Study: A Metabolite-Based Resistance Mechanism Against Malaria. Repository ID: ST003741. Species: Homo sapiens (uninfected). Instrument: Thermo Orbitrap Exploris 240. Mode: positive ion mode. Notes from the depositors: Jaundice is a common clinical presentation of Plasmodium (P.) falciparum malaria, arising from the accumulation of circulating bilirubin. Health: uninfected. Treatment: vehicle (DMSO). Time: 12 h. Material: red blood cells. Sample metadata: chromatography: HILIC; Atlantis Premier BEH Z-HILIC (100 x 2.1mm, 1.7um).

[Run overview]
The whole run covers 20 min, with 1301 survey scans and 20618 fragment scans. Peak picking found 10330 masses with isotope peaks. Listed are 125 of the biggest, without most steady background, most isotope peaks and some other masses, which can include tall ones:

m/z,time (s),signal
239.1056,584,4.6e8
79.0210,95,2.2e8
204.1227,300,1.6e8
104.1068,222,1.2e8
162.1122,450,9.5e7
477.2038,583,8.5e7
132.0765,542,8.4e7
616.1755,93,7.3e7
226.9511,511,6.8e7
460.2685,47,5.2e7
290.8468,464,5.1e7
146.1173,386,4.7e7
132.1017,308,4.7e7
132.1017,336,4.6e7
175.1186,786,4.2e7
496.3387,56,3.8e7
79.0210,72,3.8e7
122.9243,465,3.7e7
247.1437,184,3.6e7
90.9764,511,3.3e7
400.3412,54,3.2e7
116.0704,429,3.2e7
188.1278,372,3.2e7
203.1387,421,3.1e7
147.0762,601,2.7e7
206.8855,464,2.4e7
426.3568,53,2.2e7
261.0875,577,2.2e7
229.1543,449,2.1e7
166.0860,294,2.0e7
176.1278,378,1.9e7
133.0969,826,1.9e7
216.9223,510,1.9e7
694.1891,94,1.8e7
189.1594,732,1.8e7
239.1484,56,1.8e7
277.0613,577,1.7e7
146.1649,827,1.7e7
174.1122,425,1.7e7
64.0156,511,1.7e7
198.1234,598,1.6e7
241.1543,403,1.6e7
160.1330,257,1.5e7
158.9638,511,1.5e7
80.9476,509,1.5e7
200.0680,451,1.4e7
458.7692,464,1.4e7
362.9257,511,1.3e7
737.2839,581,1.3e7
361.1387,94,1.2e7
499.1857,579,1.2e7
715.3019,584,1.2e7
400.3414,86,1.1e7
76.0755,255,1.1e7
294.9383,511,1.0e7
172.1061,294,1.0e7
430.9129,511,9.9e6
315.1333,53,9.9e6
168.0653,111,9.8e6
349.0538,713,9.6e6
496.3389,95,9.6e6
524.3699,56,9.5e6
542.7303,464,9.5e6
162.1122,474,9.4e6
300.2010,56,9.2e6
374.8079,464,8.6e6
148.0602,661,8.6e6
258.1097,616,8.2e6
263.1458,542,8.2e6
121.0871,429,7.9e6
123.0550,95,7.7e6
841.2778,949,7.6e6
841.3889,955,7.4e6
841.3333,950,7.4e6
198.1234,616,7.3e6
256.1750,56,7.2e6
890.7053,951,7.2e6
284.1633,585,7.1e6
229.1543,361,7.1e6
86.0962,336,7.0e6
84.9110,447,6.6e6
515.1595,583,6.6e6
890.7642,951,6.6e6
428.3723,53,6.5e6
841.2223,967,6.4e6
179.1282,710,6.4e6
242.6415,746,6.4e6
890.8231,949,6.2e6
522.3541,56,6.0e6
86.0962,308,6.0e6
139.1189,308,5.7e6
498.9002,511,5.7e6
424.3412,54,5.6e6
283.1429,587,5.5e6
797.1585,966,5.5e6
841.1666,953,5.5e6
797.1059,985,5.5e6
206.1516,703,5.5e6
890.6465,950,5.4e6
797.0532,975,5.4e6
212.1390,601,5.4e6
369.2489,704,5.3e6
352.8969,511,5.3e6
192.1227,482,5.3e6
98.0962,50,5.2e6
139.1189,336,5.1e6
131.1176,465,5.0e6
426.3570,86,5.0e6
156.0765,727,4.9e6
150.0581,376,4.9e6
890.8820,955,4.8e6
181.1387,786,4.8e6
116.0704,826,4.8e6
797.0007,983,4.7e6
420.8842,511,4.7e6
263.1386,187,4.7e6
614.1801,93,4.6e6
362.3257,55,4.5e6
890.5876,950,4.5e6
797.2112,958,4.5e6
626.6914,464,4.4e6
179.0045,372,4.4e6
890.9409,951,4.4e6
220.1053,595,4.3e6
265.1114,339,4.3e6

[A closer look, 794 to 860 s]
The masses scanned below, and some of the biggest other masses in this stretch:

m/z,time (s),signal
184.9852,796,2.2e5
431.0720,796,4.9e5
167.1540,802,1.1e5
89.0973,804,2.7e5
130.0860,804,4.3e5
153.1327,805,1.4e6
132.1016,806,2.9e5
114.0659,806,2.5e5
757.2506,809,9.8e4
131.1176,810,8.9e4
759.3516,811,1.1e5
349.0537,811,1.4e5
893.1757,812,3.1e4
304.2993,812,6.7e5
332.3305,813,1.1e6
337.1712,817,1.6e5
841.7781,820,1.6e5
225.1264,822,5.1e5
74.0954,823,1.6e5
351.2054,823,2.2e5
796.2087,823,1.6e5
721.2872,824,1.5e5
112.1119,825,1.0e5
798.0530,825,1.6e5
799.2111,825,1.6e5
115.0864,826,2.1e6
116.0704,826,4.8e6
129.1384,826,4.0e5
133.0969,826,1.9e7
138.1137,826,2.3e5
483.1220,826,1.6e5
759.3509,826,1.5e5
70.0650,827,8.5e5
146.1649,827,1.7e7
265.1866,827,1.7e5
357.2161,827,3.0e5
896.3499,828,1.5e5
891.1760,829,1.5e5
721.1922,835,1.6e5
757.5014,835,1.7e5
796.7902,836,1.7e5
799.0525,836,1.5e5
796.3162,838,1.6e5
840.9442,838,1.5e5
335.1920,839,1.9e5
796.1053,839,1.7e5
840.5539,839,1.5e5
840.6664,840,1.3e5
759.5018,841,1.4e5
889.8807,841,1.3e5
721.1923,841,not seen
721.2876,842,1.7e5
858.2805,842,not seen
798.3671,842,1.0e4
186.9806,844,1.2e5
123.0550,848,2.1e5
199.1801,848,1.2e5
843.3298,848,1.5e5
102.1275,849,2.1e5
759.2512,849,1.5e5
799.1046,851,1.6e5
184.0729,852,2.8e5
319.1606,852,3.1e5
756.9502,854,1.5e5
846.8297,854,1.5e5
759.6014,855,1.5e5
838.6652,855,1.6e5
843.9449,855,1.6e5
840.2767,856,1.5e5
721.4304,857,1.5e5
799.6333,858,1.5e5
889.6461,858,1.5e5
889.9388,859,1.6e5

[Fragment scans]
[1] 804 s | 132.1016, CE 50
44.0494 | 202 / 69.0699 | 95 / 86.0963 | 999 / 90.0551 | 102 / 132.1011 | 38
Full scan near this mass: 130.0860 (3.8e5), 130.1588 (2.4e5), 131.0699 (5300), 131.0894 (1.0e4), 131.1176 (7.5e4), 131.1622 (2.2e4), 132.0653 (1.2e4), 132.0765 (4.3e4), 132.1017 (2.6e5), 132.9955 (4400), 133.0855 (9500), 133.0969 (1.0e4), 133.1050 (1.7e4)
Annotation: Likely Leucine, CC(C)CC(N)C(=O)O or a close isomer (C6H13NO2, [M+H]+). Likely class: Carboxylic acids and derivatives.
Peak assignments: 132.1011: precursor; 90.0551: C3H8NO2+; 86.0963: C5H12N+; 69.0699: C5H9+; 44.0494: C2H6N+

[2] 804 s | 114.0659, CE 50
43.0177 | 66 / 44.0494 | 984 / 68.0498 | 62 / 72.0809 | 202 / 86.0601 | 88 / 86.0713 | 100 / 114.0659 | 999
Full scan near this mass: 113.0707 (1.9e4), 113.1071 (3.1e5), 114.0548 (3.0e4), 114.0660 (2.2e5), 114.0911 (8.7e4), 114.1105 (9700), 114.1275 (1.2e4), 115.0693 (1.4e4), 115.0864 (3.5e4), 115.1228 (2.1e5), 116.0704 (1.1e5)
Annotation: Likely Creatinine, CN1CC(=O)NC1=N (C4H7N3O, [M+H]+). Likely class: Carboxylic acids and derivatives.
Peak assignments: 114.0659: precursor; 86.0713: C3H8N3+; 44.0494: C2H6N+; 43.0177: C2H3O+
Chance of each structure for C4H7N3O [M+H]+: Creatinine, CN1CC(=O)NC1=N: 0.87; something else: 0.13

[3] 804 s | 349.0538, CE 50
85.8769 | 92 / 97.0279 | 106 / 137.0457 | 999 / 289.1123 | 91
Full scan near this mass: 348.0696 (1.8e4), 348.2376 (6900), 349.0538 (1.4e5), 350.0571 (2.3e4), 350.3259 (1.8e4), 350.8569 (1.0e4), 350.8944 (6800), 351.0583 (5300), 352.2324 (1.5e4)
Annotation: Tentatively Inosine-5'-monophosphate, O=c1nc[nH]c2c1ncn2C1OC(COP(=O)(O)O)C(O)C1O (C10H13N4O8P, [M+H]+).
Peak assignments: 137.0457: C5H5N4O+; 97.0279: C5H5O2+
Chance of each structure for C10H13N4O8P [M+H]+: Inosine-5'-monophosphate, O=c1nc[nH]c2c1ncn2C1OC(COP(=O)(O)O)C(O)C1O: 0.60; O=P(O)(O)OCC1OC(n2cnc3nc(O)ncc32)C(O)C1O: 0.06; Inosine 2'-phosphate, O=c1nc[nH]c2c1ncn2C1OC(CO)C(O)C1OP(=O)(O)O: 0.06; something else: 0.28

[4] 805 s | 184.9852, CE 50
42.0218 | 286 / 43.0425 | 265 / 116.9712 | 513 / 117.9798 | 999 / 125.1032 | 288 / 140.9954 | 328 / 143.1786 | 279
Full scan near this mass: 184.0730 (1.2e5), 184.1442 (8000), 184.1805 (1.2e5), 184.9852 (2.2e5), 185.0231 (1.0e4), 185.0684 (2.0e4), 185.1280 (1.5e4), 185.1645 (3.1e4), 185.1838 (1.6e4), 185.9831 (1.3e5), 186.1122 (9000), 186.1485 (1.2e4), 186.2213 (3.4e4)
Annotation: Likely inorganic or metal-containing ion. A better scan would help confirm this.

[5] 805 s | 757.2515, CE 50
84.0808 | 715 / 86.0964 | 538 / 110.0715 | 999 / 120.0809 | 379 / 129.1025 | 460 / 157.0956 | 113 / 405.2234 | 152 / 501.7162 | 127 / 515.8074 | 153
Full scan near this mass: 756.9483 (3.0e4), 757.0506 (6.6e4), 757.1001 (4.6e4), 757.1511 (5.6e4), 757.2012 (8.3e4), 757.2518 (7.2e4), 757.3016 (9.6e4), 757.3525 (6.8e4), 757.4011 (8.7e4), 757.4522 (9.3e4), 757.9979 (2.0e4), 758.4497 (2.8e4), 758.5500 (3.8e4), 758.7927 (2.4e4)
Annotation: By mass alone: 129.1025 C6H13N2O+, 120.0809 C8H10N+, 110.0715 C5H8N3+, 86.0964 C5H12N+, 84.0808 C5H10N+. Formula: undetermined. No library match. The spectrum may be mixed.

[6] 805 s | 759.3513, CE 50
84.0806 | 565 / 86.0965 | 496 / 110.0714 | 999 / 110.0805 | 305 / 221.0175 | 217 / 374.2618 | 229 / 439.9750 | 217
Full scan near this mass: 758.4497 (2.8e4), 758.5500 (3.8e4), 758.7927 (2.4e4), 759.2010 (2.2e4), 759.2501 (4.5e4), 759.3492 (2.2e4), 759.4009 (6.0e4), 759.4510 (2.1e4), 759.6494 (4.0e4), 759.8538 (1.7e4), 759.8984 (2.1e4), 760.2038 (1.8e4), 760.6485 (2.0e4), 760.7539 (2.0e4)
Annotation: By mass alone: 110.0714 C5H8N3+, 86.0965 C5H12N+, 84.0806 C5H10N+. Formula: undetermined. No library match. The spectrum may be mixed.

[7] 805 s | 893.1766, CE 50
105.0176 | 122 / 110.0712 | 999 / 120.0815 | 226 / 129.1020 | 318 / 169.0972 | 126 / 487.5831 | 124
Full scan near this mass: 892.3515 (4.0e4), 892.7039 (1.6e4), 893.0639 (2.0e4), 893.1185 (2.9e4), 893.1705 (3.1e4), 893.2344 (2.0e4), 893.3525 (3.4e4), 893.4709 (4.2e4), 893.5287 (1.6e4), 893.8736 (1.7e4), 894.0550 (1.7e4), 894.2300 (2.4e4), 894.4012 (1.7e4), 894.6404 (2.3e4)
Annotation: By mass alone: 169.0972 C8H13N2O2+, 129.1020 C6H13N2O+, 110.0712 C5H8N3+. Formula: undetermined. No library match. The spectrum may be mixed.

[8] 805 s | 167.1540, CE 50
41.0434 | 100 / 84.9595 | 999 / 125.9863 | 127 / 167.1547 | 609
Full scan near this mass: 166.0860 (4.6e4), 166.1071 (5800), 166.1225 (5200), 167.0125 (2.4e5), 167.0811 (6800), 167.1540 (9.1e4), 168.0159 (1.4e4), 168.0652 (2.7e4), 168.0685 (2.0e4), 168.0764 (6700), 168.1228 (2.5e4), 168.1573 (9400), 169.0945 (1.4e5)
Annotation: Tentative composition C10H19N2+. Much of the strong signal is not assigned to this ion. The spectrum may be mixed.

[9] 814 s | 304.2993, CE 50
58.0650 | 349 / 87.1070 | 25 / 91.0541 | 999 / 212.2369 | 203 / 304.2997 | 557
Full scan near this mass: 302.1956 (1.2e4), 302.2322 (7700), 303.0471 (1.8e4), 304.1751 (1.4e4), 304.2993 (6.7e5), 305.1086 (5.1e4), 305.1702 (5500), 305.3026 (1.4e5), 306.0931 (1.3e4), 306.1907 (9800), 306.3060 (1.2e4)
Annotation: [M]+ of C21H38N: Benzododecinium, CCCCCCCCCCCC[N+](C)(C)Cc1ccccc1, or an isomer much like it. Likely class: Benzene and substituted derivatives.
Peak assignments: 304.2997: precursor; 212.2369: C14H30N+; 91.0541: C7H7+; 58.0650: C3H8N+

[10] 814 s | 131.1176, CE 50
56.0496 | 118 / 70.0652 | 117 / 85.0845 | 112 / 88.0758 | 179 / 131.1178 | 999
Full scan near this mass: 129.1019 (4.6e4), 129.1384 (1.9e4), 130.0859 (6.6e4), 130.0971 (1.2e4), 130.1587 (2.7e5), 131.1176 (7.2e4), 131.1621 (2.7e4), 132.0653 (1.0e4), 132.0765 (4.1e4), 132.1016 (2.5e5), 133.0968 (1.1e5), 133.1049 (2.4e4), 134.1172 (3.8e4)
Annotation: Ion C6H15N2O+, likely [M+H]+ of C6H14N2O; structure open.
Peak assignments: 131.1178: precursor; 88.0758: C4H10NO+; 70.0652: C4H8N+; 56.0496: C3H6N+
Chance of each structure: 2-[2-(ethenylamino)ethylamino]ethanol, C=CNCCNCCO as [M+H]+: 0.15; 1-Piperazineethanol, OCCN1CCNCC1 as [M+H]+: 0.06; 2-[2-(2-hydroxyethylamino)ethylamino]ethanol, OCCNCCNCCO as [M+H-H2O]+: 0.03; something else: 0.76

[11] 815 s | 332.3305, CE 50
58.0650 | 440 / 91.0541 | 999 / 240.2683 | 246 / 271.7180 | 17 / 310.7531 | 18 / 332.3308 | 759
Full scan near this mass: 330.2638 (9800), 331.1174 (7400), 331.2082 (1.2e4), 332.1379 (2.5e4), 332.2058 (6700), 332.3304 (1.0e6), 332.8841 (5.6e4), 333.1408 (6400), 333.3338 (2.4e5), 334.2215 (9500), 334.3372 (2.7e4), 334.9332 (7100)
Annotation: Ion formula C23H42N+; adduct and structure open. Likely class: Benzene and substituted derivatives.
Peak assignments: 332.3308: precursor; 240.2683: C16H34N+; 91.0541: C7H7+; 58.0650: C3H8N+

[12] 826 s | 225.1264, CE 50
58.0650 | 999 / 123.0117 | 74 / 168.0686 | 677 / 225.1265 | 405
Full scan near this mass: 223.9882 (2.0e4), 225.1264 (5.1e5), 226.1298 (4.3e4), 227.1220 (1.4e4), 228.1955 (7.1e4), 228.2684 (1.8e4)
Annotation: Ion formula C8H21N2O3S+; adduct and structure open. Likely class: Organic sulfonic acids and derivatives.
Peak assignments: 225.1265: precursor; 168.0686: C5H14NO3S+; 123.0117: C3H7O3S+; 58.0650: C3H8N+

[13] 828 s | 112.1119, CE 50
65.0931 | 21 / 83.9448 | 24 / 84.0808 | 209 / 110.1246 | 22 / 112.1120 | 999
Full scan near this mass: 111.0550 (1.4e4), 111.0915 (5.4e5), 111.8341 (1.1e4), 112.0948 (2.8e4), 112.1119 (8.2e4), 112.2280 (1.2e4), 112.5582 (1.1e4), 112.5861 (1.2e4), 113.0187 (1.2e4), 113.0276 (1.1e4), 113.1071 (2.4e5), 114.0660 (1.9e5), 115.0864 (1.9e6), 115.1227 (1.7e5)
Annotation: Ion formula C7H14N+; adduct and structure open. Possibly formed in the source.
Peak assignments: 112.1120: precursor; 84.0808: C5H10N+

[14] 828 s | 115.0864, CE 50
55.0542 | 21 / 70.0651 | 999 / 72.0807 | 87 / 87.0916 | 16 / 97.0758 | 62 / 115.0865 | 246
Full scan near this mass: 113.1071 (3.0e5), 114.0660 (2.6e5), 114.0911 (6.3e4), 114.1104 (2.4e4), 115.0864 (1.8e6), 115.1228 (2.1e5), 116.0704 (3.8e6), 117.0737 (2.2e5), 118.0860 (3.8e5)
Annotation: Ion formula C5H11N2O+; adduct and structure open. Likely class: Carboxylic acids and derivatives.
Peak assignments: 115.0865: precursor; 97.0758: C5H9N2+; 72.0807: C4H10N+; 70.0651: C4H8N+
Chance of each structure: 3-aminopiperidin-2-one, NC1CCCNC1=O as [M+H]+: 0.34; Ornithine, NCCCC(N)C(=O)O as [M+H-H2O]+: 0.28; prolinamide, NC(=O)C1CCCN1 as [M+H]+: 0.07; something else: 0.31

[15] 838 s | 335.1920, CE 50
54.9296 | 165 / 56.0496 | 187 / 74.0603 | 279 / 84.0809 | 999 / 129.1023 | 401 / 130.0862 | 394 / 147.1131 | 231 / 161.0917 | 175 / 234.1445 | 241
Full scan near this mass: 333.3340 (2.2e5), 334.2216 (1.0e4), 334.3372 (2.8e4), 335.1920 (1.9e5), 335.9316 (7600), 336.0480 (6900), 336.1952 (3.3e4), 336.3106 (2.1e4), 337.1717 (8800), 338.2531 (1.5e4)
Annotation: Ion C13H27N4O6+, likely [M+H]+ of C13H26N4O6; structure open. Likely class: Polypeptides.
Peak assignments: 234.1445: C9H20N3O4+; 161.0917: C6H13N2O3+; 147.1131: C6H15N2O2+; 130.0862: C6H12NO2+; 129.1023: C6H13N2O+; 84.0809: C5H10N+; 74.0603: C3H8NO+; 56.0496: C3H6N+
Chance of each structure for C13H26N4O6 [M+H]+: Thr-Ser-Lys, CC(O)C(N)C(=O)NC(CO)C(=O)NC(CCCCN)C(=O)O: 0.46; something else: 0.54

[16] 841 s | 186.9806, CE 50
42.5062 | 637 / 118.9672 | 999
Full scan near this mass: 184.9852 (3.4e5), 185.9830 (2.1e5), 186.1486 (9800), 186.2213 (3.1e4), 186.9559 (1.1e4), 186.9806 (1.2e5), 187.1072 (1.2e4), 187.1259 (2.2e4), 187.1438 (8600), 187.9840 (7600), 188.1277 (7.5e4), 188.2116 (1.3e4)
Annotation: Likely inorganic or metal-containing ion. A better scan would help confirm this.

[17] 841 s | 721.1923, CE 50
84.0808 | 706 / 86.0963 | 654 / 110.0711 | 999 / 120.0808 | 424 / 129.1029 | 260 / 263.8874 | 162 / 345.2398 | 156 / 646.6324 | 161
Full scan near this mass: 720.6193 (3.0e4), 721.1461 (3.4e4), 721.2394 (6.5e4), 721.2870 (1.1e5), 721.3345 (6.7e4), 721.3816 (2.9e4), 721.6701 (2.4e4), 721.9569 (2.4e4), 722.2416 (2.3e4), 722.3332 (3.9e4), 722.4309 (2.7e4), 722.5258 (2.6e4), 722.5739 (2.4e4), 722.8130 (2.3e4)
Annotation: By mass alone: 120.0808 C8H10N+, 110.0711 C5H8N3+, 86.0963 C5H12N+, 84.0808 C5H10N+. Formula: undetermined. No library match. The spectrum may be mixed.

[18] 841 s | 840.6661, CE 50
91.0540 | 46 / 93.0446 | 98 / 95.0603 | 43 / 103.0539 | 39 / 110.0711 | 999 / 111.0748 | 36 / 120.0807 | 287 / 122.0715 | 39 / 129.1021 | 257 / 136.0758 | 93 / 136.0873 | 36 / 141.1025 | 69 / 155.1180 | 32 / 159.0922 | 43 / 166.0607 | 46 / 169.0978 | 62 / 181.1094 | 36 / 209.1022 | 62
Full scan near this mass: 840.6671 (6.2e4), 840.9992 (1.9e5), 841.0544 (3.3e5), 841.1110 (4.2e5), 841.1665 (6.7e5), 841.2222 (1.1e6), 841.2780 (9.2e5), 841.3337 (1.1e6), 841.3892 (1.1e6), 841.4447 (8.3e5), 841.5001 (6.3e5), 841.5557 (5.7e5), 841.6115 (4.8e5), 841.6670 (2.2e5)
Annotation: By mass alone: 141.1025 C7H13N2O+, 136.0758 C8H10NO+, 129.1021 C6H13N2O+, 120.0807 C8H10N+, 110.0711 C5H8N3+, 93.0446 C5H5N2+. Formula: undetermined. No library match. The spectrum may be mixed.

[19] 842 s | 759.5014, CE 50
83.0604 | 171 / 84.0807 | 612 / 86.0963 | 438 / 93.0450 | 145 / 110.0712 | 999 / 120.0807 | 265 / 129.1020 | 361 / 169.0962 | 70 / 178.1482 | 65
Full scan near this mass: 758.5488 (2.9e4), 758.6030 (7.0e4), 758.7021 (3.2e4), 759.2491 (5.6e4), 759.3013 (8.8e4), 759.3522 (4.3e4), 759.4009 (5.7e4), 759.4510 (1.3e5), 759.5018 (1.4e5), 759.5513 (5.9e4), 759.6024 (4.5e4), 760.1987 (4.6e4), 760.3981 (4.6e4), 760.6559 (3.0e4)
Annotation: Ranked ion formulas (unconfirmed): C38H72N4O9P+, score 0.62. The first would be C38H71N4O9P as [M+H]+. If C38H72N4O9P+: assigned ions: 169.0962 C8H13N2O2+, 129.1020 C6H13N2O+, 120.0807 C8H10N+, 110.0712 C5H8N3+, 93.0450 C5H5N2+, 86.0963 C5H12N+, 84.0807 C5H10N+, 83.0604 C4H7N2+. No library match. The spectrum may be mixed.

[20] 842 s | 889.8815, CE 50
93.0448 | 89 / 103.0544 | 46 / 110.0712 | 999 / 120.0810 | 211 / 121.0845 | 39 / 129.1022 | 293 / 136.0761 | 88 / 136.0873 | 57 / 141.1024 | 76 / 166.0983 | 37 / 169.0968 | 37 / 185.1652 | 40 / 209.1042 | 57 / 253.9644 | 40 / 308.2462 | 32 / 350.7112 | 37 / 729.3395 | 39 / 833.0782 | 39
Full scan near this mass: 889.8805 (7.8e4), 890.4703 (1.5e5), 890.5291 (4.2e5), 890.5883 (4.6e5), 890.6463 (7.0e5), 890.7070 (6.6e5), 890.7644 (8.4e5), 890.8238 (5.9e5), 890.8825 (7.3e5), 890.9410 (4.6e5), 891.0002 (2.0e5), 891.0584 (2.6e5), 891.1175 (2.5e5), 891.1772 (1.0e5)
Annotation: By mass alone: 141.1024 C7H13N2O+, 129.1022 C6H13N2O+, 120.0810 C8H10N+, 110.0712 C5H8N3+, 93.0448 C5H5N2+. Formula: undetermined. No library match. The spectrum may be mixed.

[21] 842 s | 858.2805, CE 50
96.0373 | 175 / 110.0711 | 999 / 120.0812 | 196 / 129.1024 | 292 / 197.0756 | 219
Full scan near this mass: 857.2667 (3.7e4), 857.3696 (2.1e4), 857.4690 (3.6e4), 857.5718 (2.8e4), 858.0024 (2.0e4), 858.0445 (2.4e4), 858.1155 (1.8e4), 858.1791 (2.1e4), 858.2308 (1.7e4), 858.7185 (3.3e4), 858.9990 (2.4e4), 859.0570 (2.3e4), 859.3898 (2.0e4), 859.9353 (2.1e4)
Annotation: By mass alone: 129.1024 C6H13N2O+, 110.0711 C5H8N3+. Formula: undetermined. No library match.

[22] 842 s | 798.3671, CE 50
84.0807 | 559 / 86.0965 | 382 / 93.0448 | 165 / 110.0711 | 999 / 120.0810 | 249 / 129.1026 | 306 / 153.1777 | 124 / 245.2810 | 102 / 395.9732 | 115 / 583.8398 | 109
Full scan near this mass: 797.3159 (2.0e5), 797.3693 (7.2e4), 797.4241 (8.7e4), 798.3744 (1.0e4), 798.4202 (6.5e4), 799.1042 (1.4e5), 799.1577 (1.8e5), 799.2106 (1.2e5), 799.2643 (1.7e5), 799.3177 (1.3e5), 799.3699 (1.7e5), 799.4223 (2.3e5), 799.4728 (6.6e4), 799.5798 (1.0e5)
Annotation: By mass alone: 120.0810 C8H10N+, 110.0711 C5H8N3+, 93.0448 C5H5N2+, 86.0965 C5H12N+, 84.0807 C5H10N+. Formula: undetermined. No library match. The spectrum may be mixed.

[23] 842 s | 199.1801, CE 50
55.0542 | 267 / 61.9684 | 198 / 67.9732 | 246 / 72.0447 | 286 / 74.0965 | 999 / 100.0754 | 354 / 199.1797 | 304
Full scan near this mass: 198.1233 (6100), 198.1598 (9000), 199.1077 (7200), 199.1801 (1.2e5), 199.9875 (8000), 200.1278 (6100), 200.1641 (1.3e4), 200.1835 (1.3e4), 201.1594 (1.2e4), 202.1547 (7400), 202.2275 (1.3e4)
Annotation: Ion C11H23N2O+, likely [M+H]+ of C11H22N2O; structure open. Likely class: Organic carbonic acids and derivatives.
Peak assignments: 199.1797: precursor; 100.0754: C5H10NO+; 74.0965: C4H12N+; 72.0447: C3H6NO+; 55.0542: C4H7+
Chance of each structure for C11H22N2O [M+H]+: 3-cyclohexyl-1,1-diethylurea, CCN(CC)C(=O)NC1CCCCC1: 0.20; something else: 0.80

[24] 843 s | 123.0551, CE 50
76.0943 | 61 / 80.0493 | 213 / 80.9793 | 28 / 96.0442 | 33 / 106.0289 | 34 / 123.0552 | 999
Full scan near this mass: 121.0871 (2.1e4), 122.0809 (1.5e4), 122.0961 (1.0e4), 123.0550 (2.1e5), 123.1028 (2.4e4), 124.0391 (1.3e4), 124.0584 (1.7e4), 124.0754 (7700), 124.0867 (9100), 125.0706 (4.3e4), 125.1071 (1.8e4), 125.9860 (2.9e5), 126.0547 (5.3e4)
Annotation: Ion C6H7N2O+, likely [M+H]+ of C6H6N2O; structure open.
Peak assignments: 123.0552: precursor; 106.0289: C6H4NO+; 96.0442: C5H6NO+; 80.0493: C5H6N+
Chance of each structure for C6H6N2O [M+H]+: Nicotinamide, NC(=O)c1cccnc1: 0.49; Isonicotinamide, NC(=O)c1ccncc1: 0.11; something else: 0.40

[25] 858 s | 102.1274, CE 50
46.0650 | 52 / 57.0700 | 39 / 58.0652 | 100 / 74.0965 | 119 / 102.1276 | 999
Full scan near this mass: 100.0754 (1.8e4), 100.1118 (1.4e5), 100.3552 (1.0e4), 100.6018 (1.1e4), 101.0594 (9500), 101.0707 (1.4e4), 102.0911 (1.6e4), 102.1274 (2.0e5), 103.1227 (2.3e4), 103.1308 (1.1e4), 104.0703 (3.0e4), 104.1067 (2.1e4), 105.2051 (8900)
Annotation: Likely Triethylamine, CCN(CC)CC (C6H15N, [M+H]+). Likely class: Organonitrogen compounds.
Peak assignments: 102.1276: precursor; 74.0965: C4H12N+; 58.0652: C3H8N+; 57.0700: C4H9+; 46.0650: C2H8N+
Chance of each structure for C6H15N [M+H]+: Triethylamine, CCN(CC)CC: 0.71; something else: 0.29

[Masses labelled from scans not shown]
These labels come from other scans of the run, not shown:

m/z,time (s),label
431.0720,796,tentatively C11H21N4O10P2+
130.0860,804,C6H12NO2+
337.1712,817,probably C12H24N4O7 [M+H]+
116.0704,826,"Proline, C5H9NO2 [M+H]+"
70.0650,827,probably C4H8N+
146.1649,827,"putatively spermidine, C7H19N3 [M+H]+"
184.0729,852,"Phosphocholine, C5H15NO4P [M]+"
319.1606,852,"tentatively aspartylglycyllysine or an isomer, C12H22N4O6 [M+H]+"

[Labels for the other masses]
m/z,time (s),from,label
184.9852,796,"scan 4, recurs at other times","probably an inorganic or metal-containing ion (perhaps background, or a peak's tail)"
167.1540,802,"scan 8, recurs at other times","tentatively C10H19N2+ (the spectrum may be mixed) (perhaps background, or a peak's tail)"
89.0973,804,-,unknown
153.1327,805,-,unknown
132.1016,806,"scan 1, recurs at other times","likely Leucine or an isomer, C6H13NO2 [M+H]+ (perhaps background, or a peak's tail)"
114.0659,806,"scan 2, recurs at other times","likely Creatinine, C4H7N3O [M+H]+ (perhaps background, or a peak's tail)"
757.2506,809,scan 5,unknown
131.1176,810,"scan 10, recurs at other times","probably C6H14N2O [M+H]+ (perhaps background, or a peak's tail)"
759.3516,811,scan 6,unknown
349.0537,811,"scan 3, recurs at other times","tentatively Inosine-5'-monophosphate, C10H13N4O8P [M+H]+ (perhaps background, or a peak's tail)"
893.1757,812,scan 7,unknown
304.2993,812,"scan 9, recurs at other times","Benzododecinium or an isomer, C21H38N [M]+, usually a lab contaminant (perhaps background, or a peak's tail)"
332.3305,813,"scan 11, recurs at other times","C23H42N+ (perhaps background, or a peak's tail)"
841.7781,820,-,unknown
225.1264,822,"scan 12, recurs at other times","C8H21N2O3S+ (perhaps background, or a peak's tail)"
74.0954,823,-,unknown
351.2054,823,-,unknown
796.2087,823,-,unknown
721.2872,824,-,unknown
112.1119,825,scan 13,C7H14N+
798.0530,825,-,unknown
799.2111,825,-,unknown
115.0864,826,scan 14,C5H11N2O+
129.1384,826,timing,probably [M+H-NH3]+ of the molecule that gives 146.1649 (putatively spermidine)
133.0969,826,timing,probably [M+NH4]+ of the molecule that gives 116.0704 (Proline)
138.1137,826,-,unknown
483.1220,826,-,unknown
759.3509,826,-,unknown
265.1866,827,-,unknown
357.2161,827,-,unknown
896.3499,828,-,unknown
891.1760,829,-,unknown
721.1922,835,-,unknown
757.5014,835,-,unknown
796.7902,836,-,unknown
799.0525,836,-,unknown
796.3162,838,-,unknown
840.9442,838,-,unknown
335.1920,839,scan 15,probably C13H26N4O6 [M+H]+
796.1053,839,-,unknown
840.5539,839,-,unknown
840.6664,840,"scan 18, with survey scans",probably an isotope peak of 840.3321
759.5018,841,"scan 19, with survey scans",probably an isotope peak of 757.5015
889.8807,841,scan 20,unknown
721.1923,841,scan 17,unknown
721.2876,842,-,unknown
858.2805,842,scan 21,unknown
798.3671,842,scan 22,unknown
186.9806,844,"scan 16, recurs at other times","probably an inorganic or metal-containing ion (perhaps background, or a peak's tail)"
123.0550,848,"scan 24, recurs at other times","probably C6H6N2O [M+H]+ (perhaps background, or a peak's tail)"
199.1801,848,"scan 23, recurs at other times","probably C11H22N2O [M+H]+ (perhaps background, or a peak's tail)"
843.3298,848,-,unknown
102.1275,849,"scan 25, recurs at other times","likely Triethylamine, C6H15N [M+H]+, usually a lab contaminant (perhaps background, or a peak's tail)"
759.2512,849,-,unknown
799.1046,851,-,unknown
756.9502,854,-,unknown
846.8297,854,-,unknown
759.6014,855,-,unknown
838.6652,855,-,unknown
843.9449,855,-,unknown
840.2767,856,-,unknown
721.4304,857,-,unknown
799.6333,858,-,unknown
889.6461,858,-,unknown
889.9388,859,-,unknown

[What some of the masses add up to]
- At 826 s, 2 masses probably come from one molecule, Proline (C5H9NO2): 116.0704 [M+H]+ and 133.0969 [M+NH4]+.
- At 827 s, 2 masses probably come from one molecule, putatively spermidine (C7H19N3): 146.1649 [M+H]+ and 129.1384 [M+H-NH3]+.